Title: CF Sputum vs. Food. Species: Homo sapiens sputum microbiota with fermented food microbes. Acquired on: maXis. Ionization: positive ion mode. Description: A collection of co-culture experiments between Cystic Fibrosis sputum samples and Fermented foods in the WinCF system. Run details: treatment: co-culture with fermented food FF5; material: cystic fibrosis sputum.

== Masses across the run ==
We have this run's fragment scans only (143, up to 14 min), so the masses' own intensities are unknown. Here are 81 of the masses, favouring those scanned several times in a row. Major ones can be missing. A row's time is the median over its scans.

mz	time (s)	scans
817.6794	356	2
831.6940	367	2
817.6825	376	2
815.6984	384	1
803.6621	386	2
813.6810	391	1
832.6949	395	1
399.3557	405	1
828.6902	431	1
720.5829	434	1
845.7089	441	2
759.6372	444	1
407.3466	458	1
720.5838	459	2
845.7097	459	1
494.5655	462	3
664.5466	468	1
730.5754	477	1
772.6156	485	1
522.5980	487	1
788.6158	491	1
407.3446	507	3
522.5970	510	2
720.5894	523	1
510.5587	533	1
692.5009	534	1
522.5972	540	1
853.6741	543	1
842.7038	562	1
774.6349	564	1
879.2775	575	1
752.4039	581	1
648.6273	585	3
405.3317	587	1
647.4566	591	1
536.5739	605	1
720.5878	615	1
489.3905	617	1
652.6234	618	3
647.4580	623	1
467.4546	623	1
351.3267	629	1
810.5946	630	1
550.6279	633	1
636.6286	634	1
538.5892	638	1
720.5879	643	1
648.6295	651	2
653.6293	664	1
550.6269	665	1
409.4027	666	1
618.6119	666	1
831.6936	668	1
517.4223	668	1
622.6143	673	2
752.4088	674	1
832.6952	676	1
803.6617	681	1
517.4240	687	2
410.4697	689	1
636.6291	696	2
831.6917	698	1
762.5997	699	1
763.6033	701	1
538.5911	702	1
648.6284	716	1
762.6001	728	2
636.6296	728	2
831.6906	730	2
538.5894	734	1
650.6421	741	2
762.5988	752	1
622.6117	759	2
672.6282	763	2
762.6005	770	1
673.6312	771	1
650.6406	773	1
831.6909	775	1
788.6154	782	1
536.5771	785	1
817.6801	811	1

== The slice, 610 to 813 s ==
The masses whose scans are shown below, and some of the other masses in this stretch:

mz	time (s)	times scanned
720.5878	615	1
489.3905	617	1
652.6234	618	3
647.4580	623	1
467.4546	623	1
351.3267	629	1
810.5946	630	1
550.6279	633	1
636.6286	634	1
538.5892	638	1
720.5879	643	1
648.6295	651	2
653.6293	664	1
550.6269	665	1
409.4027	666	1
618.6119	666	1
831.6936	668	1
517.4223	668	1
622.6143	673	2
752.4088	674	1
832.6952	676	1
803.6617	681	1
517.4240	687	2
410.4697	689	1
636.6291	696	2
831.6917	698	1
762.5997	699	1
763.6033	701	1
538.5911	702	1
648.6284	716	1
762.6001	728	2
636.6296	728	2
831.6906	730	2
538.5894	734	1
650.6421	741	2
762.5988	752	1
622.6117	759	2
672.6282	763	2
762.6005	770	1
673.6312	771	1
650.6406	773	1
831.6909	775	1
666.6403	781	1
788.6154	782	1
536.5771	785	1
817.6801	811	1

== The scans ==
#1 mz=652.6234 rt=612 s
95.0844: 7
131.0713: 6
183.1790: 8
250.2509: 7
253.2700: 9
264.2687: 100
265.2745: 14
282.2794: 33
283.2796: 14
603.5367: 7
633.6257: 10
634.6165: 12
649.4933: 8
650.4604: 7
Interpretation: Ion C41H82NO4+, likely [M+H]+ of C41H81NO4; structure open. Confidence 0.88.
Peak assignments: 131.0713 C6H11O3+; 282.2794 C18H36NO+; 634.6165 C41H80NO3+ loss of H2O

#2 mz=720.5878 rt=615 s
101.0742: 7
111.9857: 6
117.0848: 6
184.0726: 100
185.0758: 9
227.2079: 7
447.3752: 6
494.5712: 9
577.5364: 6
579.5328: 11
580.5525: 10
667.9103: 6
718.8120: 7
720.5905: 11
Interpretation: [M+H]+ of PC O-32:0, C40H82NO7P (rule-based lipid annotation).
Peak assignments: 579.5328 C37H71O4+; 720.5905 precursor

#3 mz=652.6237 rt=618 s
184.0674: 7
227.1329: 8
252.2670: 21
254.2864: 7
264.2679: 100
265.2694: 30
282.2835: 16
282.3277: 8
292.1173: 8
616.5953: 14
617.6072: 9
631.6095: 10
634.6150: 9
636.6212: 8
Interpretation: Ion C41H82NO4+, likely [M+H]+ of C41H81NO4; structure open. Confidence 0.86.
Peak assignments: 634.6150 C41H80NO3+ loss of H2O

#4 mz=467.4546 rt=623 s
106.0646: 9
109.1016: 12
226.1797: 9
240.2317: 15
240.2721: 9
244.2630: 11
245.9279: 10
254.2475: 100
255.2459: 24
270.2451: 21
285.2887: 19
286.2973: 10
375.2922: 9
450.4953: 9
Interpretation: Fragments with one fitting formula: 109.1016 C8H13+, 106.0646 C7H8N+.

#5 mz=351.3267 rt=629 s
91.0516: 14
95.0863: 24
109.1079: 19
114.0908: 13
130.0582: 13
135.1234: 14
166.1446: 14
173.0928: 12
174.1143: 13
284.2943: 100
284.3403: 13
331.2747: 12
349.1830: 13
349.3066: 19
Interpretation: Fragments with one fitting formula: 95.0863 C7H11+.

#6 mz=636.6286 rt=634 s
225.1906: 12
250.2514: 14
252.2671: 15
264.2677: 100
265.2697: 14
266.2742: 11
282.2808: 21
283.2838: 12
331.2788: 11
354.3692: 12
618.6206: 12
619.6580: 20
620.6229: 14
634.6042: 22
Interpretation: Lipid: Cer 18:1;O2/23:0 (C41H81NO3, [M+H]+). Double-bond positions are not determined.
Peak assignments: 282.2808 C18H36NO+; 618.6206 C41H80NO2+ loss of H2O

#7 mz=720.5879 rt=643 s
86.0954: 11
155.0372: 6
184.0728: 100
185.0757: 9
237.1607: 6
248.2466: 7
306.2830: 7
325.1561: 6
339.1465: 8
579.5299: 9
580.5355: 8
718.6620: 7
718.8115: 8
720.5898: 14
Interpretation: Lipid: PC O-32:0 (C40H82NO7P, [M+H]+). Sum composition; the individual chains are not resolved.
Peak assignments: 237.1607 C11H26O3P+; 325.1561 C17H26O4P+; 720.5898 precursor

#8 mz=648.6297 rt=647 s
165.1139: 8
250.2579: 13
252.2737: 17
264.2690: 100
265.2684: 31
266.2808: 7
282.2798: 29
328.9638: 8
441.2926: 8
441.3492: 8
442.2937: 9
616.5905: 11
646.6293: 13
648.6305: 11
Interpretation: Level 3: Cer 18:1;O2/24:1 | C42H81NO3 | [M+H]+.
Peak assignments: 282.2798 C18H36NO+; 648.6305 precursor

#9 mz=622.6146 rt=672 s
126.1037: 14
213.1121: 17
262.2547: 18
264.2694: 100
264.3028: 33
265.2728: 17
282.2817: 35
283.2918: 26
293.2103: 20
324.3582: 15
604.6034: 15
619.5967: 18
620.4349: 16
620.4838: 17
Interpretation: Cer 18:1;O2/22:0, C40H79NO3, [M+H]+; ceramide by its class-specific fragments. Double-bond positions are not determined.
Peak assignments: 262.2547 C18H32N+; 604.6034 C40H78NO2+ loss of H2O

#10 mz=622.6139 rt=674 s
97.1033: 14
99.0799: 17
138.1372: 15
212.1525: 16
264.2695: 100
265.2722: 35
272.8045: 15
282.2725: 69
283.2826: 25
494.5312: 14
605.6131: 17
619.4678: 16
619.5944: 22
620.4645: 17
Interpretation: Ion C40H80NO3+, likely [M+H]+ of C40H79NO3; structure open. Some main peaks are unassigned, so the spectrum may be mixed.

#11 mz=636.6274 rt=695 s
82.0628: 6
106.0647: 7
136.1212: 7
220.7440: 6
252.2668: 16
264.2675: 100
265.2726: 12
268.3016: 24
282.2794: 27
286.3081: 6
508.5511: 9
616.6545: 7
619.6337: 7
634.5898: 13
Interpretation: Lipid: Cer 18:1;O2/23:0 (C41H81NO3, [M+H]+).
Peak assignments: 106.0647 C7H8N+; 268.3016 C18H38N+; 282.2794 C18H36NO+

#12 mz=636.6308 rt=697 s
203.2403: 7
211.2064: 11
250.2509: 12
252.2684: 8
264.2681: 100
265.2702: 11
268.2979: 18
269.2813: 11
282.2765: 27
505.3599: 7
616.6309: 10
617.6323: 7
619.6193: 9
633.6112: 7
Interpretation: Ion C41H82NO3+, likely [M+H]+ of C41H81NO3; structure open. Confidence 0.80.
Peak assignments: 211.2064 C14H27O+; 252.2684 C17H34N+

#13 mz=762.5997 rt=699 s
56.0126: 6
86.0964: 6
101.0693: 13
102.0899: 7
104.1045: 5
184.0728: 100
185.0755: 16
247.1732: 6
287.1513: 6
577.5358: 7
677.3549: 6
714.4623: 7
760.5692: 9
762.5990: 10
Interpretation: PC 34:0, C42H84NO8P, [M+H]+; phosphatidylcholine by its class-specific fragments. Sum composition; the individual chains are not resolved.
Peak assignments: 56.0126 C2H2NO+; 86.0964 C5H12N+; 762.5990 precursor

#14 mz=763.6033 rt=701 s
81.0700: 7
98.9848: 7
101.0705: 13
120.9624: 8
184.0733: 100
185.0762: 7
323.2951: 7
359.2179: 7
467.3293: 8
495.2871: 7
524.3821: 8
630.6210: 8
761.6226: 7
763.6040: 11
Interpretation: A weak lead: PC 34:0, C42H84NO8P, [M+H]+. What was isolated is the M+1 isotope of that ion. Confidence 0.63.

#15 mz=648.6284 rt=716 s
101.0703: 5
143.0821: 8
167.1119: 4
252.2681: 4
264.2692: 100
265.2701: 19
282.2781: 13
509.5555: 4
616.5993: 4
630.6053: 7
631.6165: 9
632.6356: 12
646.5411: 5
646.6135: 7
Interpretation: [M+H]+ of Cer 18:1;O2/24:1, C42H81NO3 (rule-based lipid annotation).
Peak assignments: 252.2681 C17H34N+

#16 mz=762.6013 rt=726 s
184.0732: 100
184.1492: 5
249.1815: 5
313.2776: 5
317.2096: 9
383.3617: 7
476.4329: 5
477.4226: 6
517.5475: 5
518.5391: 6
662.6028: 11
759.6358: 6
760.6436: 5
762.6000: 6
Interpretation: PC 34:0, C42H84NO8P, [M+H]+; phosphatidylcholine by its class-specific fragments.
Peak assignments: 476.4329 C27H58NO5+; 762.6000 precursor

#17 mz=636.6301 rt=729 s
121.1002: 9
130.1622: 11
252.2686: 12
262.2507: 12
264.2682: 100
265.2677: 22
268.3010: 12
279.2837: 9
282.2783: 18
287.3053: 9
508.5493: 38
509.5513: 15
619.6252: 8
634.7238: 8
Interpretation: Cer 18:1;O2/23:0, C41H81NO3, [M+H]+; ceramide by its class-specific fragments. Double-bond positions are not determined.
Peak assignments: 252.2686 C17H34N+; 268.3010 C18H38N+; 282.2783 C18H36NO+

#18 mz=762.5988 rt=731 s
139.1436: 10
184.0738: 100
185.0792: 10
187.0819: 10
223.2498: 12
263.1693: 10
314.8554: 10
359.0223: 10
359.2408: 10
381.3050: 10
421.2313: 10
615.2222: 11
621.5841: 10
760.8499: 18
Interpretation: Tentative composition C42H85NO8P+. Confidence 0.74.
Peak assignments: 381.3050 C26H39NO+•; 621.5841 C40H77O4+ loss of C2H8NO4P

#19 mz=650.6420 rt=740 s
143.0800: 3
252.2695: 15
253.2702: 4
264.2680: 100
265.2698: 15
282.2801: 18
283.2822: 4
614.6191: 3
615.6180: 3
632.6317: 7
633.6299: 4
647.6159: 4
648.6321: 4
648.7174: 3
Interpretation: Cer 18:1;O2/24:0, C42H83NO3, [M+H]+; ceramide by its class-specific fragments.
Peak assignments: 252.2695 C17H34N+; 282.2801 C18H36NO+

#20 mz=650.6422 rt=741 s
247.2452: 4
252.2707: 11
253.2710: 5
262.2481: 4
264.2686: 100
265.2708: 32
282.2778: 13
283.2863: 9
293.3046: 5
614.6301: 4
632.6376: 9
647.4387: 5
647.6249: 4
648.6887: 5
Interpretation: Cer 18:1;O2/24:0, C42H83NO3, [M+H]+; ceramide by its class-specific fragments.
Peak assignments: 632.6376 C42H82NO2+ loss of H2O

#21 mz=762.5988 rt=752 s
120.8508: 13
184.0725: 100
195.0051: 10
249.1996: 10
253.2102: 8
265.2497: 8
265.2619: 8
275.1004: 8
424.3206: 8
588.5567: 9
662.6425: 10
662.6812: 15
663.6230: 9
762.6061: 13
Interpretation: phosphatidylcholine; PC 34:0; C42H84NO8P; [M+H]+. Sum composition; the individual chains are not resolved.
Peak assignments: 195.0051 C5H8O6P+; 424.3206 C21H47NO5P+; 588.5567 C35H74NO5+ loss of C7H11O3P; 762.6061 precursor

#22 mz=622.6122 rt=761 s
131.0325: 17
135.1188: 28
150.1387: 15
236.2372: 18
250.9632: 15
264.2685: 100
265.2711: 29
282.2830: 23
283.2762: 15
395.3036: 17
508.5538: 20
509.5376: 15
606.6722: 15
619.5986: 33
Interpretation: A weak lead: Cer 40:1;O2, C40H79NO3, [M+H]+. Some main peaks are unassigned, so the spectrum may be mixed.

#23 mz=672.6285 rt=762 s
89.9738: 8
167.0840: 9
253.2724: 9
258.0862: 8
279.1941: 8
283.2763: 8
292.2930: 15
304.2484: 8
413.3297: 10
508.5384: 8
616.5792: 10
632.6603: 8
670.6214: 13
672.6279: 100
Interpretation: Tentative composition C42H83NNaO3+. Another ion of the same compound would help confirm this.

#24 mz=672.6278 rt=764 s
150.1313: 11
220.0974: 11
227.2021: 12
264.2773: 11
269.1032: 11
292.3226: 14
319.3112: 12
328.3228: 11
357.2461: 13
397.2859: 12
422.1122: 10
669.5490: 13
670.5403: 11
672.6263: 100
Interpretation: The ion is C42H83NNaO3+. Another ion of the same compound would help confirm this.

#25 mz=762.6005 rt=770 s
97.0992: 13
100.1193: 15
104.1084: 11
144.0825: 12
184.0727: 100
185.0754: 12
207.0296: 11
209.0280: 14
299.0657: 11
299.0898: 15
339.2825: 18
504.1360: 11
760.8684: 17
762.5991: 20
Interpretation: PC 34:0, C42H84NO8P, [M+H]+; phosphatidylcholine by its class-specific fragments.
Peak assignments: 207.0296 C10H7O5+; 299.0898 C10H20O8P+; 762.5991 precursor

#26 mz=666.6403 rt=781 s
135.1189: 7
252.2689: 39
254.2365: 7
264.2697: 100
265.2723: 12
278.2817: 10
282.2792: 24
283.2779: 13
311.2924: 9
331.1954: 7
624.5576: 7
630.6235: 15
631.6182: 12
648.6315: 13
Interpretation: Probably Cer 42:1;O3, C42H83NO4, as [M+H]+. Confidence 0.74.
Peak assignments: 252.2689 C17H34N+; 282.2792 C18H36NO+; 648.6315 C42H82NO3+ loss of H2O

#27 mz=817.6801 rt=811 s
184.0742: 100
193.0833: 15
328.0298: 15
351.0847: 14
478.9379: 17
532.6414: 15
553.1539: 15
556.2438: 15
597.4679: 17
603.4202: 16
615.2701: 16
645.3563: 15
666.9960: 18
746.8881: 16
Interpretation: A weak lead: PC O-38:2, C46H90NO7P, [M+NH4]+. Some main peaks are unassigned, so the spectrum may be mixed.

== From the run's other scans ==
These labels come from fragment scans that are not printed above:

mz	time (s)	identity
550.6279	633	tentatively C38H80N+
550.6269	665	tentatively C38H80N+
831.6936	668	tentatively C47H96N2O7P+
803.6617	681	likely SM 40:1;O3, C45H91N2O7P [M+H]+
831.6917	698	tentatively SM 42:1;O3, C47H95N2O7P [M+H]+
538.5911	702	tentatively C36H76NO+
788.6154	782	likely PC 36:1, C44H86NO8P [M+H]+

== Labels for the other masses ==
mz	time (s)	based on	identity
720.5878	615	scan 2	PC O-32:0, C40H82NO7P [M+H]+
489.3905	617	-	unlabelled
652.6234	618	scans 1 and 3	probably C41H81NO4 [M+H]+
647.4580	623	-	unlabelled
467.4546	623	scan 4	unlabelled
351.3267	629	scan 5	unlabelled
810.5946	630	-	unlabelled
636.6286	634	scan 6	Cer 18:1;O2/23:0, C41H81NO3 [M+H]+
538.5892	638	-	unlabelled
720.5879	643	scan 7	PC O-32:0, C40H82NO7P [M+H]+
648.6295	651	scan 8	Cer 18:1;O2/24:1, C42H81NO3 [M+H]+
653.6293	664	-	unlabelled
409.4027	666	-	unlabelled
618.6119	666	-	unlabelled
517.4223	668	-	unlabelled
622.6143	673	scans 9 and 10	Cer 18:1;O2/22:0, C40H79NO3 [M+H]+
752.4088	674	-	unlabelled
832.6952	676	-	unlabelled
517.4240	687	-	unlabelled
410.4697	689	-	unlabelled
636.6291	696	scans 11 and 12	Cer 18:1;O2/23:0, C41H81NO3 [M+H]+
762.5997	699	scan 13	PC 34:0, C42H84NO8P [M+H]+
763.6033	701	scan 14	perhaps an isotope peak of C42H85NO8P+
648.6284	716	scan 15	Cer 18:1;O2/24:1, C42H81NO3 [M+H]+
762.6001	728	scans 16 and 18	PC 34:0, C42H84NO8P [M+H]+
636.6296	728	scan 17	Cer 18:1;O2/23:0, C41H81NO3 [M+H]+
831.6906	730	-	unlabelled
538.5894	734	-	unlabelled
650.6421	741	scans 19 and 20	Cer 18:1;O2/24:0, C42H83NO3 [M+H]+
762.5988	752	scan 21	PC 34:0, C42H84NO8P [M+H]+
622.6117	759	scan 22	tentatively Cer 40:1;O2, C40H79NO3 [M+H]+ (the spectrum may be mixed)
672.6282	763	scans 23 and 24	tentatively C42H83NNaO3+
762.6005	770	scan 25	PC 34:0, C42H84NO8P [M+H]+
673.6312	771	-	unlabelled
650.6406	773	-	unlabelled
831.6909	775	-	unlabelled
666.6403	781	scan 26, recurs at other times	likely Cer 42:1;O3, C42H83NO4 [M+H]+ (perhaps background, or a peak's tail)
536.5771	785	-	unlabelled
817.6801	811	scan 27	tentatively PC O-38:2, C46H90NO7P [M+NH4]+ (the spectrum may be mixed)